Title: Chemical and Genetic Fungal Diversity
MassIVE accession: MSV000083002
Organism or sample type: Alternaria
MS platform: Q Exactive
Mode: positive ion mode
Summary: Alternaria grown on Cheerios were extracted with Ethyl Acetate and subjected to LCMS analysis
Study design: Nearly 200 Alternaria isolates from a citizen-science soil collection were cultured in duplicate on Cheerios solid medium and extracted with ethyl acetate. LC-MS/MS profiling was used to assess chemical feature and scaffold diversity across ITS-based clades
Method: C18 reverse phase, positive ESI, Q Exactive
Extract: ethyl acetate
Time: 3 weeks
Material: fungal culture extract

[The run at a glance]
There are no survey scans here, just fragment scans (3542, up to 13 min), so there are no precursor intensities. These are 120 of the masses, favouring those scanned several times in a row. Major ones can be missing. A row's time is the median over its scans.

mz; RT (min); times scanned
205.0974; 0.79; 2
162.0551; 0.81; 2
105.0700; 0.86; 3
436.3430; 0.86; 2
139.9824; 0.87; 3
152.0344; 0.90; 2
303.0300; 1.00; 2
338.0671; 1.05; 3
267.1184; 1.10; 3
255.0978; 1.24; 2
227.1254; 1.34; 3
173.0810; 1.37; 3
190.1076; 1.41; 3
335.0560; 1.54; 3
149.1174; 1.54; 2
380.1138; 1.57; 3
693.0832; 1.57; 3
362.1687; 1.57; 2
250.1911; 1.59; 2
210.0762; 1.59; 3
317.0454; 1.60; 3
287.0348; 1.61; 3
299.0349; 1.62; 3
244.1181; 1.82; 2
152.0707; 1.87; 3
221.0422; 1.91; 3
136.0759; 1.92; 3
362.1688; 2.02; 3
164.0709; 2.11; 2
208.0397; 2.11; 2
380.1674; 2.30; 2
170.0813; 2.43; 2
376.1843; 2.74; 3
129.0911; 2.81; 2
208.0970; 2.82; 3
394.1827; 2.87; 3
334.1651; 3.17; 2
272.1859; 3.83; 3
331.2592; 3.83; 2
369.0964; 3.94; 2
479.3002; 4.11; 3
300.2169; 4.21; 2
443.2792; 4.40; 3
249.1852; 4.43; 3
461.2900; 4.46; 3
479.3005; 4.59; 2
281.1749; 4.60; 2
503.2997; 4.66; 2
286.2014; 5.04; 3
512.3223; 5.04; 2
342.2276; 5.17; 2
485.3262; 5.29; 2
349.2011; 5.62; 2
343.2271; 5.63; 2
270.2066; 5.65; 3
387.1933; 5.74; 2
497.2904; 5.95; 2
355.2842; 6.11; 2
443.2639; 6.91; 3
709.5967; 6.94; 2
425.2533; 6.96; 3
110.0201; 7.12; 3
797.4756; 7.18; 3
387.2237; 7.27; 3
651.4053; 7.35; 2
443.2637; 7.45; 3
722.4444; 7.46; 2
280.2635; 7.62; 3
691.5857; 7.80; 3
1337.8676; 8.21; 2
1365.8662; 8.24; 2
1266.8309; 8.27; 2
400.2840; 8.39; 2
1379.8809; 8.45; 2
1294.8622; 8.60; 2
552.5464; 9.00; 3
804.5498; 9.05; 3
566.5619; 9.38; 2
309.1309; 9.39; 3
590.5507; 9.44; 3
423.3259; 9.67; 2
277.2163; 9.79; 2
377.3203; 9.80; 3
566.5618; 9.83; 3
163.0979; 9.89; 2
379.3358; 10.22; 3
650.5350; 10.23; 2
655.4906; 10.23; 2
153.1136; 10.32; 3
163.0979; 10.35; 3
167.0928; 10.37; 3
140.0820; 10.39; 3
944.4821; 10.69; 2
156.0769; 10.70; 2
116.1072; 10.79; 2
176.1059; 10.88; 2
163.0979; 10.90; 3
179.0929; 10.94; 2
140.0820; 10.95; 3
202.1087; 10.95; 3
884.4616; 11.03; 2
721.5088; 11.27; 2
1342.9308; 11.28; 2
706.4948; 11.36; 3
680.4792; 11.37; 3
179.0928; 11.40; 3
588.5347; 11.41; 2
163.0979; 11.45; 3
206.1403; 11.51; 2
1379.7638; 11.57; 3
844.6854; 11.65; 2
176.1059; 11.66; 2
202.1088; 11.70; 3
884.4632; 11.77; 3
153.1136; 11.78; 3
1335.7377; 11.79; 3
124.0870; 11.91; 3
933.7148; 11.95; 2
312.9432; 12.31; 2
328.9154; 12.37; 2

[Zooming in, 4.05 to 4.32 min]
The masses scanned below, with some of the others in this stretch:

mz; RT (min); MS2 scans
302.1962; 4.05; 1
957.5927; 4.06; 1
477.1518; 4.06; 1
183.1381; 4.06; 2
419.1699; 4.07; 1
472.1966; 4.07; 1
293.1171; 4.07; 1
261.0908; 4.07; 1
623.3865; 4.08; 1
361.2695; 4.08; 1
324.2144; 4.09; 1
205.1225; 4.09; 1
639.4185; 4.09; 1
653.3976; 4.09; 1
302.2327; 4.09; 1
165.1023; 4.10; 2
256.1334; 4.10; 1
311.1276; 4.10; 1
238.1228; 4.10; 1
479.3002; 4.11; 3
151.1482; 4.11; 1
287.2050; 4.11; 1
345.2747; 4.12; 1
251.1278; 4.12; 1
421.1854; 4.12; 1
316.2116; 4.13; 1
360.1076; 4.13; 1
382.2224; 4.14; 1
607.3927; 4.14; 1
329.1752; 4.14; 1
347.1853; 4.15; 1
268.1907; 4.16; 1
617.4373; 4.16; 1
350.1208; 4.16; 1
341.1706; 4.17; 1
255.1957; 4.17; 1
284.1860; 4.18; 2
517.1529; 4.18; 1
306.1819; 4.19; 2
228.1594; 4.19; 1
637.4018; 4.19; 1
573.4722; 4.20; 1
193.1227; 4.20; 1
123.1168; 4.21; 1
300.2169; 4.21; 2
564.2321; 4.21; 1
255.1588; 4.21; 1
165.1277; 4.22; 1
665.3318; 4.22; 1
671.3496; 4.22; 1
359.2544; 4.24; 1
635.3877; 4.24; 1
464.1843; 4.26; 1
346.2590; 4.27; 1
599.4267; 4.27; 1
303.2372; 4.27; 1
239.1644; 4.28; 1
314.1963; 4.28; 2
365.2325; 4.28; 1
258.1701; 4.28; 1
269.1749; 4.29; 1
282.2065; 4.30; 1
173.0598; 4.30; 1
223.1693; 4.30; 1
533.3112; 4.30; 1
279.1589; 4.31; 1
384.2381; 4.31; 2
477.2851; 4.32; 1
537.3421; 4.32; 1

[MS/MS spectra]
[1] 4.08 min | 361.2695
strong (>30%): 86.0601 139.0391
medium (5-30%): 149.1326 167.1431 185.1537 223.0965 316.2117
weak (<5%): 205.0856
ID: Precursor loses C2H7N to 316.2117. Assigned ions: 139.0391 C7H7O3+, 86.0601 C4H8NO+. Ion formula probably C18H37N2O5+. Class: Carboxylic acids and derivatives.
Chance of each structure for C18H33NO5 [M+NH4]+:
O=C(O)CCCCCCCCCCCCC(=O)NCCCC(=O)O (in silico), p=11%
none of these, p=89%

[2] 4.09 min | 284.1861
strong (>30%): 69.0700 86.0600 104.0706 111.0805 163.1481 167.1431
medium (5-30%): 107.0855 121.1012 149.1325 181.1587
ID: Fragments: 167.1431 C11H19O+, 104.0706 C4H10NO2+, 86.0600 C4H8NO+, 69.0700 C5H9+. Ion formula C15H26NO4+; adduct and structure open.

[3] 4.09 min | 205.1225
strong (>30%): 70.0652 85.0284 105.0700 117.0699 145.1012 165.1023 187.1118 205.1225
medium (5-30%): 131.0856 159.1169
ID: Precursor loses H2O to 187.1118, CH2O2 to 159.1169, C2H4O2 to 145.1012. Small ions: 165.1023 C9H13N2O+, 145.1012 C11H13+, 105.0700 C8H9+, 85.0284 C4H5O2+, 70.0652 C4H8N+.

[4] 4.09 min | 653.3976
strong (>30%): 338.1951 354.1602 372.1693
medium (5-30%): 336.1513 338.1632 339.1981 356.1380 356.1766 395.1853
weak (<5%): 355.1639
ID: Ion C32H58N2NaO10+, likely [2M+Na]+ of C16H29NO5; structure open. Class: Carboxylic acids and derivatives. Another ion of the same compound would help confirm this.

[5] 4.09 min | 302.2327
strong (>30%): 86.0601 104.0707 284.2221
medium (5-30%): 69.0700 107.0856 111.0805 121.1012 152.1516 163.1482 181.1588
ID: Peaks explained: 284.2221 C16H30NO3+, 181.1588 C12H21O+, 163.1482 C12H19+, 104.0707 C4H10NO2+, 86.0601 C4H8NO+, 69.0700 C5H9+. Ion formula C16H32NO4+; adduct and structure open. Class: Carboxylic acids and derivatives.

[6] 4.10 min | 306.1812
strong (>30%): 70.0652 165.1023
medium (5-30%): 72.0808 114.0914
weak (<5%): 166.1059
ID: Fragments: 165.1023 C9H13N2O+, 114.0914 C6H12NO+, 72.0808 C4H10N+, 70.0652 C4H8N+. Ion formula probably C16H24N3O3+.

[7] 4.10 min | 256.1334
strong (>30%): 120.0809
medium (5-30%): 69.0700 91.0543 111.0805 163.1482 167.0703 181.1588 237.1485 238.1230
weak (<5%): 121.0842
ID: Assigned ions: 238.1230 C16H16NO+, 120.0809 C8H10N+, 111.0805 C7H11O+, 91.0543 C7H7+, 69.0700 C5H9+. Ion C16H18NO2+, likely [M+H]+ of C16H17NO2; structure open. Class: Benzene and substituted derivatives.

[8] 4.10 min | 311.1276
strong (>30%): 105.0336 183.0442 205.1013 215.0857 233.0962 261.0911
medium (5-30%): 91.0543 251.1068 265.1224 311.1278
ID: Assigned product ions: 233.0962 C17H13O+, 205.1013 C16H13+, 183.0442 C12H7O2+. Ion formula C19H19O4+; adduct and structure open.

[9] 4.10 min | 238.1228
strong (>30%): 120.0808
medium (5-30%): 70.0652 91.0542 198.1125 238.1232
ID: Appears at about the same time as scan 7, and the two masses fit one molecule, C16H17NO2, as [M+H]+ there and [M+H-H2O]+ here. The ion is then C16H16NO+.

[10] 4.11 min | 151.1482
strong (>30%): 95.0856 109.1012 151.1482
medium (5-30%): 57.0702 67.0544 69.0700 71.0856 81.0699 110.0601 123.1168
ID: Fragment formulas: 109.1012 C8H13+, 95.0856 C7H11+, 81.0699 C6H9+, 67.0544 C5H7+. Ion formula C11H19+; adduct and structure open.

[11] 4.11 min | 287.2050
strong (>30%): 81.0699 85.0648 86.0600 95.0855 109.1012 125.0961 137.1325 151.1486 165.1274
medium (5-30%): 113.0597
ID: Small ions: 137.1325 C10H17+, 109.1012 C8H13+, 95.0855 C7H11+, 86.0600 C4H8NO+, 81.0699 C6H9+.

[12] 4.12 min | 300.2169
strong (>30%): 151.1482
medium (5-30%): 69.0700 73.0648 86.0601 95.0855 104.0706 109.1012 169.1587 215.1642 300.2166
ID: Fragment formulas: 215.1642 C12H23O3+, 151.1482 C11H19+, 109.1012 C8H13+, 104.0706 C4H10NO2+, 95.0855 C7H11+, 86.0601 C4H8NO+. Ion formula C16H30NO4+; adduct and structure open.

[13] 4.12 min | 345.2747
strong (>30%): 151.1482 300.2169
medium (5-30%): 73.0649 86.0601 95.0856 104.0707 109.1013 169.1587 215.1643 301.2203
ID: Fragment formulas: 300.2169 C16H30NO4+, 151.1482 C11H19+, 86.0601 C4H8NO+. Ion C18H37N2O4+, likely [M+NH4]+ of C18H33NO4; structure open.

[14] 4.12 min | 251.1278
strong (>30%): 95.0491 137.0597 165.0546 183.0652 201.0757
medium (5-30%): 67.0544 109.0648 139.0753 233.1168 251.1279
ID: Assigned ions: 183.0652 C9H11O4+, 165.0546 C9H9O3+, 139.0753 C8H11O2+, 137.0597 C8H9O2+, 95.0491 C6H7O+, 67.0544 C5H7+. Ion formula C14H19O4+; adduct and structure open.

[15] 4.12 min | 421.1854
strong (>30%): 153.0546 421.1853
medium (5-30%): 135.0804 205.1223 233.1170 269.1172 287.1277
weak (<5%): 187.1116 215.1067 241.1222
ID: Fragments: 269.1172 C17H17O3+, 153.0546 C8H9O3+. Ion C22H29O8+, likely [M+H]+ of C22H28O8; structure open.
Chance of each structure for C22H28O8 [M+H]+:
Emerone A, Cc1oc(=O)c2c(c1C)OC1(C)C(O)C(=O)C3(O)C(C)(C)C(=O)CC3(O)C(C)C1C2, p=8%
Aspertetranone C, Cc1oc(=O)c2c(c1C)OC1(C)C(C2)C(C)C2(O)CC(=O)C(C)(C)C(=O)C2(O)C1O, p=7%
none of these, p=85%

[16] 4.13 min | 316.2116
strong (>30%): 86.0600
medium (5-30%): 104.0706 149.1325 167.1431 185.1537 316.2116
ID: Fragment formulas: 167.1431 C11H19O+, 149.1325 C11H17+, 86.0600 C4H8NO+. Ion formula C16H30NO5+; adduct and structure open.

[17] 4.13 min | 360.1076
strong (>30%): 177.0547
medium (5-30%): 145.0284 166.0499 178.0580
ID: Fragment formulas: 177.0547 C10H9O3+, 145.0284 C9H5O2+. Ion C18H18NO7+, likely [M+H]+ of C18H17NO7; structure open. Class: Cinnamic acids and derivatives.

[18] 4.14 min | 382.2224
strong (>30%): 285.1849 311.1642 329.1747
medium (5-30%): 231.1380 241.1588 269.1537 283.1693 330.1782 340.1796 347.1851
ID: Assigned product ions: 329.1747 C20H25O4+, 311.1642 C20H23O3+, 285.1849 C19H25O2+, 269.1537 C18H21O2+. Ion C20H32NO6+, likely [M+NH4]+ of C20H28O6; structure open.

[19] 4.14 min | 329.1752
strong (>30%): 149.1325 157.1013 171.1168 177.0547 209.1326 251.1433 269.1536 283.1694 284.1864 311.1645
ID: Comes out with scan 18, and the two masses fit one molecule, C20H28O6, as [M+NH4]+ there and [M+H-2H2O]+ here. From this scan alone: Precursor loses H2O to 311.1645, CH2O2 to 283.1694, C2H4O2 to 269.1536. Small ions: 171.1168 C13H15+, 157.1013 C12H13+, 149.1325 C11H17+.

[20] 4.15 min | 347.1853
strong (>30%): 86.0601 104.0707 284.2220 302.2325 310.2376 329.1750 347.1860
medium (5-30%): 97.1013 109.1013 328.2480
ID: Precursor loses H2O to 329.1750. Fragment formulas: 329.1750 C20H25O4+, 109.1013 C8H13+, 97.1013 C7H13+. Ion C20H27O5+, likely [M+H]+ of C20H26O5; structure open.
Chance of each structure for C20H26O5 [M+H]+:
17-hydroxyjolkinolide B, CC1(C)CCCC2(C)C1CCC13OC1C1=C(CO)C(=O)OC14OC4C23, p=38%
CC1=C2C3OC34CCC3C(C)(C)C(O)CCC3(C)C4C3OC23OC1=O, p=8%
CC1=C2C(=CC3C4(C)CCC(O)C(C)(CO)C4CCC34OC24)OC1=O, p=4%
none of these, p=50%

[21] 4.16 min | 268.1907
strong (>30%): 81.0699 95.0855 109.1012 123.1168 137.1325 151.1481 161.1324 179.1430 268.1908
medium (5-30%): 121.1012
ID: Fragment formulas: 179.1430 C12H19O+, 151.1481 C11H19+, 109.1012 C8H13+, 95.0855 C7H11+. Ion formula C15H26NO3+; adduct and structure open.

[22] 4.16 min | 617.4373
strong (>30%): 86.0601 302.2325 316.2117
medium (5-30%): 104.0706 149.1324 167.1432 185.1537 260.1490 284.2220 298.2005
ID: Small ions: 167.1432 C11H19O+, 149.1324 C11H17+, 104.0706 C4H10NO2+, 86.0601 C4H8NO+. Formula candidates: C32H61N2O9+, score 0.27.

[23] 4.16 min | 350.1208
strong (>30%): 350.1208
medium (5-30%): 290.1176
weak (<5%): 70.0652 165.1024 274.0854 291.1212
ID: Formula C21H19NO2S ([M+H]+), rings plus double bonds: 13. No structure assigned.

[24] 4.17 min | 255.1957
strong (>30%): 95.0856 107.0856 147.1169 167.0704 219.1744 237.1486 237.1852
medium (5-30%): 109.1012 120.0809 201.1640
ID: Precursor loses H2O to 237.1852, 2 H2O to 219.1744, 3 H2O to 201.1640. Small ions: 109.1012 C8H13+, 107.0856 C8H11+, 95.0856 C7H11+.

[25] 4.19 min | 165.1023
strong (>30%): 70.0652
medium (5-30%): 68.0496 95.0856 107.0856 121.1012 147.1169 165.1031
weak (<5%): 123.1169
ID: Fragment formulas: 107.0856 C8H11+, 95.0856 C7H11+, 70.0652 C4H8N+, 68.0496 C4H6N+. Ion C9H13N2O+, likely [M+H]+ of C9H12N2O; structure open.
Chance of each structure for C9H12N2O [M+H]+:
pyrrolidin-2-yl(pyrrol-1-yl)methanone, O=C(C1CCCN1)n1cccc1, p=10%
none of these, p=90%

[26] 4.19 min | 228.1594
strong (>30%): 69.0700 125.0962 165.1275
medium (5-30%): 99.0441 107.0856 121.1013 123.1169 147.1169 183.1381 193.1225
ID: Peaks explained: 165.1275 C11H17O+, 125.0962 C8H13O+, 69.0700 C5H9+. Ion formula C12H22NO3+; adduct and structure open.

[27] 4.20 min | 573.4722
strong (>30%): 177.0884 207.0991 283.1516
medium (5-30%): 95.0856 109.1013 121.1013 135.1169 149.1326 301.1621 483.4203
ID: Small ions: 149.1326 C11H17+, 135.1169 C10H15+, 109.1013 C8H13+, 95.0856 C7H11+.

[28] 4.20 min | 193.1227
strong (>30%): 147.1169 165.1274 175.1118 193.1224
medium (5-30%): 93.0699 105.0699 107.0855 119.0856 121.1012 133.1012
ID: Fragments: 175.1118 C12H15O+, 165.1274 C11H17O+, 147.1169 C11H15+, 133.1012 C10H13+, 107.0855 C8H11+, 105.0699 C8H9+. Ion formula C12H17O2+; adduct and structure open.

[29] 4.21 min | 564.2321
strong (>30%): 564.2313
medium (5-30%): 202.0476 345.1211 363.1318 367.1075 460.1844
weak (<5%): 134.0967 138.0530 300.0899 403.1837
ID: Peaks explained: 460.1844 C24H27N3NaO5+, 363.1318 C19H20N2NaO4+, 345.1211 C19H18N2NaO3+, 202.0476 C9H9NNaO3+. Ion C28H35N3NaO8+, likely [M+Na]+ of C28H35N3O8; structure open.

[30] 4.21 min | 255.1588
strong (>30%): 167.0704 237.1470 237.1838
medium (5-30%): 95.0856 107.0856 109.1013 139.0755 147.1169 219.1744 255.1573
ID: Precursor loses C6H10O4 to 109.1013. Small ions: 147.1169 C11H15+, 139.0755 C8H11O2+, 109.1013 C8H13+, 107.0856 C8H11+, 95.0856 C7H11+.

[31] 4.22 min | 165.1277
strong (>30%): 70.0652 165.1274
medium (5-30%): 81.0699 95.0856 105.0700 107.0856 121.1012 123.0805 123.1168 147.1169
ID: Precursor loses H2O to 147.1169. Small ions: 147.1169 C11H15+, 123.0805 C8H11O+, 107.0856 C8H11+, 95.0856 C7H11+, 81.0699 C6H9+.

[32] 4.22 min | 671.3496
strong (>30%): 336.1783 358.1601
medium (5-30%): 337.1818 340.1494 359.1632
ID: Ion formula probably C30H48N8NaO8+.

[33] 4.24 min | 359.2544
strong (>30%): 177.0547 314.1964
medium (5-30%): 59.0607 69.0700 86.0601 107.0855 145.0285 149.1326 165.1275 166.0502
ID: Precursor loses C2H7N to 314.1964. Small ions: 149.1326 C11H17+, 107.0855 C8H11+, 86.0601 C4H8NO+, 69.0700 C5H9+, 59.0607 C2H7N2+.

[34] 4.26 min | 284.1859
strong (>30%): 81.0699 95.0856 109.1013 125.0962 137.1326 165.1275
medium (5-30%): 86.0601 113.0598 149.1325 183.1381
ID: Assigned ions: 165.1275 C11H17O+, 137.1326 C10H17+, 125.0962 C8H13O+, 109.1013 C8H13+, 95.0856 C7H11+, 81.0699 C6H9+. Ion formula C15H26NO4+; adduct and structure open.

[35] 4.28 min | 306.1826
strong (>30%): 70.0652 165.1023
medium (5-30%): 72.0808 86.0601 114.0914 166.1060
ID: Fragment formulas: 165.1023 C9H13N2O+, 114.0914 C6H12NO+, 86.0601 C4H8NO+, 72.0808 C4H10N+, 70.0652 C4H8N+. Ion formula probably C16H24N3O3+.

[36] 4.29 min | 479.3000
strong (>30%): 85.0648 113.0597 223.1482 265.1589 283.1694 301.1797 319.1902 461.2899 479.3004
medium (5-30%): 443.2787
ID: Precursor loses H2O to 461.2899, 2 H2O to 443.2787. Assigned ions: 461.2899 C27H41O6+, 319.1902 C19H27O4+, 301.1797 C19H25O3+, 223.1482 C17H19+. Ion C27H43O7+, likely [M+H]+ of C27H42O7; structure open. Class: Steroids and steroid derivatives.

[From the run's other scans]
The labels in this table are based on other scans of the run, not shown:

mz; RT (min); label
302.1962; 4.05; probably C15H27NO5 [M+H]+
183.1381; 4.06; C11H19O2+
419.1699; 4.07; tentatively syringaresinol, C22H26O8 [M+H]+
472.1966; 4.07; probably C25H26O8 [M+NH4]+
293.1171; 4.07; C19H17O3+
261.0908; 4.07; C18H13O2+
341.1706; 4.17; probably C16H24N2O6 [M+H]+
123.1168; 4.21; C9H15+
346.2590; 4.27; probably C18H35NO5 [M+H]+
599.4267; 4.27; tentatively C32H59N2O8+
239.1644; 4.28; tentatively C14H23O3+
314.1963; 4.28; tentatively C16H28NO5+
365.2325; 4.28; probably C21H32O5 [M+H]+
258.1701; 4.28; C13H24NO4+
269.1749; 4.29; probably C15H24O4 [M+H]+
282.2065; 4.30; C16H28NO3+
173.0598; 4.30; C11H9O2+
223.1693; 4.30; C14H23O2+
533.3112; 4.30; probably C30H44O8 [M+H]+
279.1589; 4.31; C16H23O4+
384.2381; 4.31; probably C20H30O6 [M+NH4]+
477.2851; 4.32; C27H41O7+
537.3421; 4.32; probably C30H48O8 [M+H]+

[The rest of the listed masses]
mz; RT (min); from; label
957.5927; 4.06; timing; probably [2M+H]+ of the molecule that gives 479.3002 (C27H42O7)
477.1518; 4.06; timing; probably [M+Na]+ of the molecule that gives 472.1966 (C25H26O8)
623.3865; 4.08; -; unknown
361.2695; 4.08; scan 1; tentatively C18H37N2O5+
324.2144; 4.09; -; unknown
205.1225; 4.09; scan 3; unknown
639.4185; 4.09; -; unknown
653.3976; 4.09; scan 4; probably C16H29NO5 [2M+Na]+
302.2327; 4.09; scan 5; C16H32NO4+
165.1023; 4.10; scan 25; probably C9H12N2O [M+H]+
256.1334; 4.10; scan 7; probably C16H17NO2 [M+H]+
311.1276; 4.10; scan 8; C19H19O4+
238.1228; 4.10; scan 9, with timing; probably [M+H-H2O]+ of the molecule that gives 256.1334 (C16H17NO2)
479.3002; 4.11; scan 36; probably C27H42O7 [M+H]+
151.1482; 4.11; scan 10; C11H19+
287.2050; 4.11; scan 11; unknown
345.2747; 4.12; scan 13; probably C18H33NO4 [M+NH4]+
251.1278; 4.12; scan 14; C14H19O4+
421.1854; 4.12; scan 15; probably C22H28O8 [M+H]+
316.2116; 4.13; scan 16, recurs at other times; C16H30NO5+ (perhaps background, or a peak's tail)
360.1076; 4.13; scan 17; probably C18H17NO7 [M+H]+
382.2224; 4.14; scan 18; probably C20H28O6 [M+NH4]+
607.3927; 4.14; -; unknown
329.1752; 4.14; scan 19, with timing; probably [M+H-2H2O]+ of the molecule that gives 382.2224 (C20H28O6)
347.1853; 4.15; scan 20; probably C20H26O5 [M+H]+
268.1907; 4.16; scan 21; C15H26NO3+
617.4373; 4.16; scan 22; unknown
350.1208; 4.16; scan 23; probably C21H19NO2S [M+H]+
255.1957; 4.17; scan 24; unknown
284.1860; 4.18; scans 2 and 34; C15H26NO4+
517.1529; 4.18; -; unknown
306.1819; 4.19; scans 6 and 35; tentatively C16H24N3O3+
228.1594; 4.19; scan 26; C12H22NO3+
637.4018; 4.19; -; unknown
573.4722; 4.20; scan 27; unknown
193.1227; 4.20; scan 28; C12H17O2+
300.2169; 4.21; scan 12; C16H30NO4+
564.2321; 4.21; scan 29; probably C28H35N3O8 [M+Na]+
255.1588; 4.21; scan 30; unknown
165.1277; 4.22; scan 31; unknown
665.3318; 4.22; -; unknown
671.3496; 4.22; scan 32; tentatively C30H48N8NaO8+
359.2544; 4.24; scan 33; unknown
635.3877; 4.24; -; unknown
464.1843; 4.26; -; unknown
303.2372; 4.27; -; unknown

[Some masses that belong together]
- At 4.07 min, 2 masses probably come from one molecule, C25H26O8: 472.1966 [M+NH4]+ and 477.1518 [M+Na]+.
- At 4.10 min, 2 masses probably come from one molecule, C16H17NO2: 256.1334 [M+H]+ and 238.1228 [M+H-H2O]+.
- At 4.11 min, 2 masses probably come from one molecule, C27H42O7: 479.3002 [M+H]+ and 957.5927 [2M+H]+.
- At 4.14 min, 2 masses probably come from one molecule, C20H28O6: 382.2224 [M+NH4]+ and 329.1752 [M+H-2H2O]+.